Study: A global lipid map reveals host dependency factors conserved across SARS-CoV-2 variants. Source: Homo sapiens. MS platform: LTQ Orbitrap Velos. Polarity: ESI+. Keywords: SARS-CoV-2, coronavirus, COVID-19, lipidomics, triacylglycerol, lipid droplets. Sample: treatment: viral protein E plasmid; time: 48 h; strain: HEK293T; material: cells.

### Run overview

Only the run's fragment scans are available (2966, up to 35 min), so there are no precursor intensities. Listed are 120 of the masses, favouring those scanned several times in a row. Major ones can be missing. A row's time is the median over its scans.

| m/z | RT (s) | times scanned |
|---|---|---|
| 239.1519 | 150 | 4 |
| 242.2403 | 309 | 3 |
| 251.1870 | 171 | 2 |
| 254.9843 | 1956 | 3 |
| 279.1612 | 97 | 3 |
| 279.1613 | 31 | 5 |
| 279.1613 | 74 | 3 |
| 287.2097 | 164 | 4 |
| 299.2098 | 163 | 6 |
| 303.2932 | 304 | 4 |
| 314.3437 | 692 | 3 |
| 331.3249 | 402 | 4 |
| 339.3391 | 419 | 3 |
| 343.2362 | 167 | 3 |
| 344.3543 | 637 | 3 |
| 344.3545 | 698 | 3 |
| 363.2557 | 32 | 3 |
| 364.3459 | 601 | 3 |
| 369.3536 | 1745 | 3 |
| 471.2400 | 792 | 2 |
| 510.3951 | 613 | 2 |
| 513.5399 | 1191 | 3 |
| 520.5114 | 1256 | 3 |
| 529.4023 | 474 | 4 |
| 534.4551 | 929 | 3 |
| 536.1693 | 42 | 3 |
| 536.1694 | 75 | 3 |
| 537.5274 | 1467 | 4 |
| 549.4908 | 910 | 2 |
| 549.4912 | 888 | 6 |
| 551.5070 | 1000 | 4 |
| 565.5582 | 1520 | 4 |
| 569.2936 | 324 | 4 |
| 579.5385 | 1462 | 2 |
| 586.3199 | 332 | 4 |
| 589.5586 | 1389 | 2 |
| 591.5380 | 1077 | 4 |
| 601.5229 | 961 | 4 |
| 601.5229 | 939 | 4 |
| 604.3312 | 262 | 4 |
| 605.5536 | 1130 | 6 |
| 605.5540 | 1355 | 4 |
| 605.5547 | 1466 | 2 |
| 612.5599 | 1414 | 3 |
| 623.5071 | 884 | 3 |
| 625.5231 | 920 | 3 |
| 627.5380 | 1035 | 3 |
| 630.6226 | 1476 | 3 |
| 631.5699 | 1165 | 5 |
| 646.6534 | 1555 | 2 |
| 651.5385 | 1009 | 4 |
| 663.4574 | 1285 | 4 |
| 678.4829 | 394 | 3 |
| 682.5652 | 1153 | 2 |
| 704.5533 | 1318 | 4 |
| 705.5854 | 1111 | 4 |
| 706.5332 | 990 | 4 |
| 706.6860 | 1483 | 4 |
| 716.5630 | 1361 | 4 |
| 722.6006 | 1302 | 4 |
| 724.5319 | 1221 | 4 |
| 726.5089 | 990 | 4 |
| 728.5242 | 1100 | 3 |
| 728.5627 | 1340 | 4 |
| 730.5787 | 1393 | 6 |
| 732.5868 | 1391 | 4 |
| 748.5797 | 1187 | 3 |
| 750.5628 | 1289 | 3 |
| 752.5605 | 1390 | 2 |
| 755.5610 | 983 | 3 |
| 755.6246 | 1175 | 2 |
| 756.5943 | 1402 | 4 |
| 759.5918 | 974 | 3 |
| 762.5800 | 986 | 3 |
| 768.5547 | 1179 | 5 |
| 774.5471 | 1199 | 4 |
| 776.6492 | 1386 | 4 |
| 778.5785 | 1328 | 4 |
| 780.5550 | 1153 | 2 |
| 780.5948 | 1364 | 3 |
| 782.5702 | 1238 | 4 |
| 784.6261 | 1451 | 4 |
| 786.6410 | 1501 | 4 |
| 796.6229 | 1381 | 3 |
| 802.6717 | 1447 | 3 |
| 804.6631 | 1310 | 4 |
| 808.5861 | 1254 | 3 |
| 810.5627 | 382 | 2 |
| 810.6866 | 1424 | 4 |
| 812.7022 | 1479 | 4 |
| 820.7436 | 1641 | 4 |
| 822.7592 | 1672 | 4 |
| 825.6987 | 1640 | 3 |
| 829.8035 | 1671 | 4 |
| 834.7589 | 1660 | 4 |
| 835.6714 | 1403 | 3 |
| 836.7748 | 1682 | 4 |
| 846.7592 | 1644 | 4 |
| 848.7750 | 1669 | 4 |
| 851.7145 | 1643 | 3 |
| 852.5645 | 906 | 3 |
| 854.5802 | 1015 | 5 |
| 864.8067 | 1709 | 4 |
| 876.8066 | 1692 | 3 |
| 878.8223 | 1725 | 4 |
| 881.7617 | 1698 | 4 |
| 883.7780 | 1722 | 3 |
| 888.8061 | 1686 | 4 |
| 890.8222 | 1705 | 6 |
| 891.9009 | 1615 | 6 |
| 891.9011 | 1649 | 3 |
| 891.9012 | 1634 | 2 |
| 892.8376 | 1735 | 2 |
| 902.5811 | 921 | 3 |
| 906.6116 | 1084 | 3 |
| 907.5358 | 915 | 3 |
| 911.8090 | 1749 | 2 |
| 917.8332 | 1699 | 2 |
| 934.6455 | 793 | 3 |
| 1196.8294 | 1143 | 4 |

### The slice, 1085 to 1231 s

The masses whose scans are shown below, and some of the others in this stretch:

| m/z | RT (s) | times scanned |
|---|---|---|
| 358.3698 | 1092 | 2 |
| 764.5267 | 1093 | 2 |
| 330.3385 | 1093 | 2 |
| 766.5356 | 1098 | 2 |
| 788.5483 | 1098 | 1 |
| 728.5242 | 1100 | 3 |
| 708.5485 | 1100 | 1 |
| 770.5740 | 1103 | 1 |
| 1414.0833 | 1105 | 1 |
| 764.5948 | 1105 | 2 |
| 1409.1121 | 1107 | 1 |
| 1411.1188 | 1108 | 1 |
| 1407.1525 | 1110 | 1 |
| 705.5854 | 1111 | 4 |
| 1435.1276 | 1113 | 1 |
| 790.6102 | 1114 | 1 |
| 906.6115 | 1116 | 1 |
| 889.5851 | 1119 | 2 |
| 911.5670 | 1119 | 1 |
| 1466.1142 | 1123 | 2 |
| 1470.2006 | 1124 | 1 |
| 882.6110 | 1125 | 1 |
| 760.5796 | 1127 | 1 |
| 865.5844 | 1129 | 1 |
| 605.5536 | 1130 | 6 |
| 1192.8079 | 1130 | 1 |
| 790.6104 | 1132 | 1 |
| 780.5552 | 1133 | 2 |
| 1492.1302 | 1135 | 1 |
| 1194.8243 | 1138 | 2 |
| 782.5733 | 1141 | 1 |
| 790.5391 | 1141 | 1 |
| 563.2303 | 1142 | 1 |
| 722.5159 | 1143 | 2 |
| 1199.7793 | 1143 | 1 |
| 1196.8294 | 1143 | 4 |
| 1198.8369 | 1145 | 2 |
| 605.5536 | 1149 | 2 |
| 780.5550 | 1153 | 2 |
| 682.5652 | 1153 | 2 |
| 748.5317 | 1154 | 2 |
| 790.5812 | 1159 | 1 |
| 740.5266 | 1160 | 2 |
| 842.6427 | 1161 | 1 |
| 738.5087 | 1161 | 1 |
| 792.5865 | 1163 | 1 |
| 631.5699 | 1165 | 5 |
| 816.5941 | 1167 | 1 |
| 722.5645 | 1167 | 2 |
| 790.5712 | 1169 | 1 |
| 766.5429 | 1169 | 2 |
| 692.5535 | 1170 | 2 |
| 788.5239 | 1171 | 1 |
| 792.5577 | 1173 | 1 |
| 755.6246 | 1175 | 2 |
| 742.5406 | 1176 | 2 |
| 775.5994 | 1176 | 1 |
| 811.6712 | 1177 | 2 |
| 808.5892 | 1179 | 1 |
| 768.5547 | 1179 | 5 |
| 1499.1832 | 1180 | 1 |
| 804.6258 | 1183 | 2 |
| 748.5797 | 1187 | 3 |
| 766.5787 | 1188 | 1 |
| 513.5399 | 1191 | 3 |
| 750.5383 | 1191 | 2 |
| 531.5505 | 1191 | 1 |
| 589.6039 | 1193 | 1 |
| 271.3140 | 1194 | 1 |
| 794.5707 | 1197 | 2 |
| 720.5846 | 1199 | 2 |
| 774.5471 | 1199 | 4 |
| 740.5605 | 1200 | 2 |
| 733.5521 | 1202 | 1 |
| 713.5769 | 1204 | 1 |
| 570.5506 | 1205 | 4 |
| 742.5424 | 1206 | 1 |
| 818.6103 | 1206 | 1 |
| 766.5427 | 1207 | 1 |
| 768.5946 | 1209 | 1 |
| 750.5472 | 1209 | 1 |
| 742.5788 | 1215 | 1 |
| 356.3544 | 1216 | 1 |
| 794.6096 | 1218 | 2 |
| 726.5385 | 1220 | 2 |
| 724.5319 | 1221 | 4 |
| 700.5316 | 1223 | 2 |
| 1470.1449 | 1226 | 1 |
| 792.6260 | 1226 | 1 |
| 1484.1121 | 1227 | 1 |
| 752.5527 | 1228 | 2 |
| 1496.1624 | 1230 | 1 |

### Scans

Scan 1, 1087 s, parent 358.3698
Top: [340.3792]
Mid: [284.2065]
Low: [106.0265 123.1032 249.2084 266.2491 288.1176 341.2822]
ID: Tentative composition C22H48NO2+.

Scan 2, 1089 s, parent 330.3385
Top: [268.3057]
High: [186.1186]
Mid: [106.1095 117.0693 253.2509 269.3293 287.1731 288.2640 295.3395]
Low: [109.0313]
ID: Tentative composition C20H44NO2+. Much of the strong signal is not assigned to this ion.

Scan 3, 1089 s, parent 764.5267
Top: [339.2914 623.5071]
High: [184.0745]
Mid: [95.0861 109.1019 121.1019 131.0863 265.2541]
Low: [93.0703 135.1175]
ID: Ion formula C43H75NO8P+; adduct and structure open. Confidence 0.98. Class: Glycerophospholipids. This scan alone may not settle the call.
Peaks:
93.0703: C7H9+
95.0861: C7H11+
109.1019: C8H13+
121.1019: C9H13+
131.0863: C10H11+
135.1175: C10H15+
184.0745: C5H15NO4P+
265.2541: C18H33O+
339.2914: C21H39O3+
623.5071: C41H67O4+

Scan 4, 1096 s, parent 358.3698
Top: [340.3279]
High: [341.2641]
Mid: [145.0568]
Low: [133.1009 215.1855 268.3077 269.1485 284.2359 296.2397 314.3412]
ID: Ion formula C22H48NO2+; adduct and structure open. This scan alone may not settle the call. Much of the strong signal is not assigned to this ion.

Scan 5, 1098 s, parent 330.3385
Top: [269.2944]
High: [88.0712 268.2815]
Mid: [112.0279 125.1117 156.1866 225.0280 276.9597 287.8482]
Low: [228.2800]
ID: Tentative composition C20H44NO2+. Much of the strong signal is not assigned to this ion.

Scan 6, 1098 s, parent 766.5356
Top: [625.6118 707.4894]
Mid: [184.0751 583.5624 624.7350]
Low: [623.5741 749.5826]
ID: Tentative composition C43H75NO8P+. The selected precursor is its M+2 isotope peak.

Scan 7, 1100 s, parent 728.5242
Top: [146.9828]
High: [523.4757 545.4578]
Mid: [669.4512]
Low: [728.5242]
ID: Ion C38H76NNaO8P+, likely [M+Na]+ of C38H76NO8P; structure open. Confidence 0.90.
Peaks:
146.9828: C2H5NaO4P+
523.4757: C33H63O4+
545.4578: C33H62NaO4+
669.4512: C35H67NaO8P+ loss of C3H9N
728.5242: precursor

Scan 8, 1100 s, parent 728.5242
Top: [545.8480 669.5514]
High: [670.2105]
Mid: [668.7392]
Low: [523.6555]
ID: Ion formula C38H76NNaO8P+; adduct and structure open. This scan alone may not settle the call. Much of the strong signal is not assigned to this ion.

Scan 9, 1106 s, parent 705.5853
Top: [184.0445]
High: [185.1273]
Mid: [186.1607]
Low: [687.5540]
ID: Tentative composition C47H77O4+. This scan alone may not settle the call. Much of the strong signal is not assigned to this ion.

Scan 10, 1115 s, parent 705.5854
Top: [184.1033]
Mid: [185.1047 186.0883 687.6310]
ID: Tentative composition C47H77O4+. This scan alone may not settle the call. Much of the strong signal is not assigned to this ion.

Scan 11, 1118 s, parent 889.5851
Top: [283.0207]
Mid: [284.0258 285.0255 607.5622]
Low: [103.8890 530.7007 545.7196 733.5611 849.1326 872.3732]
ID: Tentative composition C47H86O13P+. This scan alone may not settle the call.

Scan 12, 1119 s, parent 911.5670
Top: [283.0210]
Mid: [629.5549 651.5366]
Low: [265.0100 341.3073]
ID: [M+Na]+ of PI 38:3, C47H85O13P. Confidence 0.96.
Peaks:
265.0100: C6H11NaO8P+
283.0210: C6H13NaO9P+
341.3073: C21H41O3+
629.5549: C41H73O4+

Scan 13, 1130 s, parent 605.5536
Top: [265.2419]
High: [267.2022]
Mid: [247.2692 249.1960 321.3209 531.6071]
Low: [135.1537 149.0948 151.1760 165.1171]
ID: Tentative composition C39H73O4+. This scan alone may not settle the call. Much of the strong signal is not assigned to this ion.

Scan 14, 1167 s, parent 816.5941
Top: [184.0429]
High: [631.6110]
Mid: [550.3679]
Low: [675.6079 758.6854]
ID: Tentative composition C48H83NO7P+. This scan alone may not settle the call.

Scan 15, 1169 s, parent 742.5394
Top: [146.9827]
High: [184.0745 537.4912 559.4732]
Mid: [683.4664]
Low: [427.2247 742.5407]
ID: Likely the lipid PC 31:0 (C39H78NO8P, [M+Na]+). Confidence 0.82.
Peaks:
146.9827: C2H5NaO4P+
537.4912: C34H65O4+
559.4732: C34H64NaO4+
683.4664: C36H69NaO8P+ loss of C3H9N
742.5407: precursor

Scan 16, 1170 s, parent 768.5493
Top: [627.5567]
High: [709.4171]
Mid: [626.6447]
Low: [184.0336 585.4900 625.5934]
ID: Ion formula C43H77NO8P+; adduct and structure open. The selected precursor is its M+2 isotope peak.

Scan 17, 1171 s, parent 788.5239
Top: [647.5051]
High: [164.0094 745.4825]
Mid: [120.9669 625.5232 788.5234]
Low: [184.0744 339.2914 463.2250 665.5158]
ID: Tentative composition C43H76NNaO8P+. Confidence 0.84. Class: Glycerophospholipids.
Peaks:
164.0094: C2H8NNaO4P+
339.2914: C21H39O3+
625.5232: C41H69O4+
745.4825: C41H71NaO8P+ loss of C2H5N
788.5234: precursor

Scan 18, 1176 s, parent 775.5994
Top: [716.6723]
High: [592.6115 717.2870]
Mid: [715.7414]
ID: Tentative composition C42H84N2O8P+. This scan alone may not settle the call. Much of the strong signal is not assigned to this ion.

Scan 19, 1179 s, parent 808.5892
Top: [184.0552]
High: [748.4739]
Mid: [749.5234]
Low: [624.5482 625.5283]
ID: Tentative composition C46H83NO8P+. This scan alone may not settle the call. Much of the strong signal is not assigned to this ion.

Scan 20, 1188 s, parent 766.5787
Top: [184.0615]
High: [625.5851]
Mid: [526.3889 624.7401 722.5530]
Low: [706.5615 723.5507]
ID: Tentative composition C44H81NO7P+. Confidence 0.70. Class: Glycerophospholipids. This scan alone may not settle the call.
Peaks:
184.0615: C8H10NO4+
526.3889: C26H57NO7P+
625.5851: C42H75NO2+•
722.5530: C42H77NO6P+ loss of C2H4O

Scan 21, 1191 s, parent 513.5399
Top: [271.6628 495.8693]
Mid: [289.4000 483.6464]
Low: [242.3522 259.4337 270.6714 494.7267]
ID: Reads as inorganic or metal-containing ion. This scan alone may not settle the call. Confidence 0.78.

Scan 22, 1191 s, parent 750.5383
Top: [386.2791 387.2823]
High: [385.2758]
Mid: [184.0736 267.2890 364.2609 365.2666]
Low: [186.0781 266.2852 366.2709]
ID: No annotation.

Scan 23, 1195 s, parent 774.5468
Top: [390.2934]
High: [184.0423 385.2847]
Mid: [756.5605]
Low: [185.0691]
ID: Tentative composition C45H77NO7P+. This scan alone may not settle the call. Confidence 0.84.

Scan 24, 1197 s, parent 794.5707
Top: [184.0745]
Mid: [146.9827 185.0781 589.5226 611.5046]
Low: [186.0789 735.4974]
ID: Tentative composition C43H82NNaO8P+. Confidence 0.67.
Peaks:
146.9827: C2H5NaO4P+
589.5226: C38H69O4+
735.4974: C40H73NaO8P+ loss of C3H9N

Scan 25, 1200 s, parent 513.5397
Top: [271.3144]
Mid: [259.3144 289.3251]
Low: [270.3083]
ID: Reads as inorganic or metal-containing ion. This scan alone may not settle the call. Confidence 0.78.

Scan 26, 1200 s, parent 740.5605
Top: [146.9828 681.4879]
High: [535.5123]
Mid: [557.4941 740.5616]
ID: Tentatively the lipid PC O-32:1 (C40H80NO7P, [M+Na]+). Confidence 0.55.
Peaks:
146.9828: C2H5NaO4P+
535.5123: C35H67O3+
557.4941: C35H66NaO3+
681.4879: C37H71NaO7P+ loss of C3H9N
740.5616: precursor

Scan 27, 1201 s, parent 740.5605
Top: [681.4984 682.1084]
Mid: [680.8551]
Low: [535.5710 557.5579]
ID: Tentative composition C40H80NNaO7P+. This scan alone may not settle the call. Much of the strong signal is not assigned to this ion.

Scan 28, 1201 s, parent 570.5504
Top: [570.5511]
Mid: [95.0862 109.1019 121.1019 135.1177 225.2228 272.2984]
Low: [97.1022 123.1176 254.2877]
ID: Low-mass fragments fit 135.1177 C10H15+, 123.1176 C9H15+, 121.1019 C9H13+, 109.1019 C8H13+, 97.1022 C7H13+, 95.0862 C7H11+.

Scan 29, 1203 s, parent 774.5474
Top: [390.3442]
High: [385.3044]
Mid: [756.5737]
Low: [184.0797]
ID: Tentative composition C45H77NO7P+.

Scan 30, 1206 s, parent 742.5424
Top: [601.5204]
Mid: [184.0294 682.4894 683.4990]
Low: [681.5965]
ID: PE 36:3, C41H76NO8P, [M+H]+; phosphatidylethanolamine by its class-specific fragments.
Peaks:
184.0294: C8H9O3P+•

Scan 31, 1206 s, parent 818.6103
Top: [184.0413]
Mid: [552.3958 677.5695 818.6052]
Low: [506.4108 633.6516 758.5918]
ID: Likely the lipid PC O-40:7 (C48H84NO7P, [M+H]+). This scan alone may not settle the call. Confidence 0.76.
Peaks:
184.0413: C11H6NO2+
552.3958: C32H57O5P+•
818.6052: precursor

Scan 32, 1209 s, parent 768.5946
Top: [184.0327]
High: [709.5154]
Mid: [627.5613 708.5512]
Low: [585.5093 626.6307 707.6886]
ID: Tentative composition C44H83NO7P+. Confidence 0.51.
Peaks:
708.5512: C42H77O6P+•

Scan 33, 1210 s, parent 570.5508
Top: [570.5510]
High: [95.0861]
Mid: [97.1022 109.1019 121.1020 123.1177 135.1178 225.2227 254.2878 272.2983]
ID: Low-mass fragments fit 135.1178 C10H15+, 123.1177 C9H15+, 121.1020 C9H13+, 109.1019 C8H13+, 97.1022 C7H13+, 95.0861 C7H11+.

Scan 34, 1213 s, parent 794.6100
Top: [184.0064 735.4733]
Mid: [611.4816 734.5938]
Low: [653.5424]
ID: Tentative composition C46H85NO7P+.

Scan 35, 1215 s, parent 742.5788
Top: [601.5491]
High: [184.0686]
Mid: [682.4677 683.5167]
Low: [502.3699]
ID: Tentative composition C42H81NO7P+. This scan alone may not settle the call. Confidence 0.88.
Peaks:
502.3699: C27H53NO5P+

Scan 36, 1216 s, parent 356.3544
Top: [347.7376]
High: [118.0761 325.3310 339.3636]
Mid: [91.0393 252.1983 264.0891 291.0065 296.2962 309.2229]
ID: Tentative composition C22H46NO2+. Much of the strong signal is not assigned to this ion.

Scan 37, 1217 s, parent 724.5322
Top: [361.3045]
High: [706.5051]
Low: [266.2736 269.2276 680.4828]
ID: Tentative composition C41H75NO7P+. This scan alone may not settle the call. Confidence 0.84.

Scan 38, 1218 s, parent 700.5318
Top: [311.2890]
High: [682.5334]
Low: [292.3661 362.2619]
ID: Tentative composition C39H75NO7P+. Confidence 0.54.

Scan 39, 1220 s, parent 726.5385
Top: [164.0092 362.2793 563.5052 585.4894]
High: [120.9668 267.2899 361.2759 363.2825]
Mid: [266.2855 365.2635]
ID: Tentative composition C41H75NO7P+. The selected precursor is its M+2 isotope peak. Confidence 0.69.

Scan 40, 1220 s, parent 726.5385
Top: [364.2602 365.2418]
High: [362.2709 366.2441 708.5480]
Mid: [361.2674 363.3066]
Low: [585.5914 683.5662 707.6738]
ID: Tentative composition C41H75NO7P+. The selected precursor is its M+2 isotope peak. Confidence 0.84.

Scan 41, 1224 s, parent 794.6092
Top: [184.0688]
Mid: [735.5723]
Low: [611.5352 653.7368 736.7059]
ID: Tentative composition C46H85NO7P+. Much of the strong signal is not assigned to this ion.

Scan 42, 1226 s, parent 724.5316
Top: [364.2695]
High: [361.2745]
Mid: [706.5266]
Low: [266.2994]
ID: Ion formula C41H75NO7P+; adduct and structure open. This scan alone may not settle the call.

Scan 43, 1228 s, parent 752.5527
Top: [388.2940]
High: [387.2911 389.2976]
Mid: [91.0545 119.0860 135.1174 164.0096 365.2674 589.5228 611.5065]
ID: Low-mass fragments fit 135.1174 C10H15+, 119.0860 C9H11+, 91.0545 C7H7+.

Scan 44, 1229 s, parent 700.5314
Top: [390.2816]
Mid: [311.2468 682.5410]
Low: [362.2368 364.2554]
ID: Tentative composition C39H75NO7P+. This scan alone may not settle the call.

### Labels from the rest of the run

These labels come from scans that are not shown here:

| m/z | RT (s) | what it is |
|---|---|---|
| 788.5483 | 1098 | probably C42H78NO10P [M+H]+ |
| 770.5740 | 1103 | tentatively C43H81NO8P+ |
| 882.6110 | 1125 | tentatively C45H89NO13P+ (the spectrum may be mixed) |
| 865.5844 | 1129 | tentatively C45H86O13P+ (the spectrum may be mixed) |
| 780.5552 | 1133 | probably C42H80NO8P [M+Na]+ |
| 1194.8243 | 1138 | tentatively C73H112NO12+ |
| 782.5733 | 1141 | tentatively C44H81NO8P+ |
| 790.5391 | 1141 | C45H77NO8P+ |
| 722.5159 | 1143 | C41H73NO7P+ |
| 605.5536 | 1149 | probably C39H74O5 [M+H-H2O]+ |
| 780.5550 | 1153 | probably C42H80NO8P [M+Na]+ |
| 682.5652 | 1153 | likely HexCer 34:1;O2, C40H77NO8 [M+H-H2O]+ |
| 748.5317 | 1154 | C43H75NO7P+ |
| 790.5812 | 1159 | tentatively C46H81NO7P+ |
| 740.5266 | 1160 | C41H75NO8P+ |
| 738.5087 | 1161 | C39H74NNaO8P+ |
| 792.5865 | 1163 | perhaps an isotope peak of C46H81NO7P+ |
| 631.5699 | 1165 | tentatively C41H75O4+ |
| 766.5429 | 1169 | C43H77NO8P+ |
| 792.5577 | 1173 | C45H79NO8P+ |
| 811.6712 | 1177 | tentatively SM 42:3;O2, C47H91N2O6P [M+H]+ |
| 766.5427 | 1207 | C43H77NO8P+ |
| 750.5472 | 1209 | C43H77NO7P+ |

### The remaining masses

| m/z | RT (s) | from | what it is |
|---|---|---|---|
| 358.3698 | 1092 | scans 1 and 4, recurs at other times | tentatively C22H48NO2+ (perhaps background, or a peak's tail) |
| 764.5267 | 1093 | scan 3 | probably C43H75NO8P+ |
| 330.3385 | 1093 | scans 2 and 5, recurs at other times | tentatively C20H44NO2+ (the spectrum may be mixed) (perhaps background, or a peak's tail) |
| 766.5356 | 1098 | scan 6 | perhaps an isotope peak of C43H75NO8P+ |
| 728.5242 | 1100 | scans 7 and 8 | probably C38H76NO8P [M+Na]+ |
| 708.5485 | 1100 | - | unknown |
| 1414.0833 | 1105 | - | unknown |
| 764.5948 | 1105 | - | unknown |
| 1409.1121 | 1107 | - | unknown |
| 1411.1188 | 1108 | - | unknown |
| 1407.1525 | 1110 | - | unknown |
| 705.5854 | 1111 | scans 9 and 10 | tentatively C47H77O4+ (the spectrum may be mixed) |
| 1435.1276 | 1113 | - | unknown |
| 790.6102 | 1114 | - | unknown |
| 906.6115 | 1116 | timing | probably [M+NH4]+ of the molecule that gives 911.5670 (PI 38:3) |
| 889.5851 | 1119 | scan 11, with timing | probably [M+H]+ of the molecule that gives 911.5670 (PI 38:3) |
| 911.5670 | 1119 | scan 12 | PI 38:3, C47H85O13P [M+Na]+ |
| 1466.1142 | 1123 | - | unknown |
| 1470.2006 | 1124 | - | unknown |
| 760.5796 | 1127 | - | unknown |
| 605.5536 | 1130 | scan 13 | tentatively C39H73O4+ (the spectrum may be mixed) |
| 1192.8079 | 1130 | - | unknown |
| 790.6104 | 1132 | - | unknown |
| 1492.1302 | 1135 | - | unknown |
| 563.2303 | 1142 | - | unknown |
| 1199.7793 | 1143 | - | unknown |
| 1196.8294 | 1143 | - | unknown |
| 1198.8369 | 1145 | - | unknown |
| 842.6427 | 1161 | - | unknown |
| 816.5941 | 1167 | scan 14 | tentatively C48H83NO7P+ |
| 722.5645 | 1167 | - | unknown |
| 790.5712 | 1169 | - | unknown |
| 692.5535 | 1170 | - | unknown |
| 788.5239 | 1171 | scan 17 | tentatively C43H76NNaO8P+ |
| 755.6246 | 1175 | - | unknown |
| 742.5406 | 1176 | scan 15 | likely PC 31:0, C39H78NO8P [M+Na]+ |
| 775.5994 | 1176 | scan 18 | tentatively C42H84N2O8P+ (the spectrum may be mixed) |
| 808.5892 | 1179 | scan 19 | tentatively C46H83NO8P+ (the spectrum may be mixed) |
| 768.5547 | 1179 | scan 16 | perhaps an isotope peak of C43H77NO8P+ |
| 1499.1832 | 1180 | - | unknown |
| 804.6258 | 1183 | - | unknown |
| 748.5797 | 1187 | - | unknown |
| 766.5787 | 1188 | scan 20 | tentatively C44H81NO7P+ |
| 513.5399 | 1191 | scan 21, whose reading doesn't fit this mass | unknown |
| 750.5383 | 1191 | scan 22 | unknown |
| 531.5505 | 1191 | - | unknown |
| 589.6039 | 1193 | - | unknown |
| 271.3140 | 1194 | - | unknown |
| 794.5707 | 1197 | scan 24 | tentatively C43H82NNaO8P+ |
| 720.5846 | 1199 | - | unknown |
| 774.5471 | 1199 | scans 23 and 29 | tentatively C45H77NO7P+ |
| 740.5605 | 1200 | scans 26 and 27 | tentatively PC O-32:1, C40H80NO7P [M+Na]+ |
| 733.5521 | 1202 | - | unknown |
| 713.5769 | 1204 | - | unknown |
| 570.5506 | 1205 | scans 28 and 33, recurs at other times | unknown (perhaps background, or a peak's tail) |
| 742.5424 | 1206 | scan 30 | PE 36:3, C41H76NO8P [M+H]+ |
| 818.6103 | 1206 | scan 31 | likely PC O-40:7, C48H84NO7P [M+H]+ |
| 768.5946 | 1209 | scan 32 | tentatively C44H83NO7P+ |
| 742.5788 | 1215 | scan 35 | tentatively C42H81NO7P+ |
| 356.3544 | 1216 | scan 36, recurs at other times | tentatively C22H46NO2+ (the spectrum may be mixed) (perhaps background, or a peak's tail) |
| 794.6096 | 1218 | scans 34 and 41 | tentatively C46H85NO7P+ |
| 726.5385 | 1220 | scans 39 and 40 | perhaps an isotope peak of C41H75NO7P+ |
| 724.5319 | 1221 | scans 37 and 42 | tentatively C41H75NO7P+ |
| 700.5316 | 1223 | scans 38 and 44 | tentatively C39H75NO7P+ |
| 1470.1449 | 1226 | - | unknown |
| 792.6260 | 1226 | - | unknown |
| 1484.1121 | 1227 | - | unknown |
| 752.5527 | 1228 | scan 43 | unknown |
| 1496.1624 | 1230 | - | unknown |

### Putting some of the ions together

- At 1119 s, 3 masses probably come from one molecule, PI 38:3 (C47H85O13P): 911.5670 [M+Na]+, 889.5851 [M+H]+ and 906.6115 [M+NH4]+.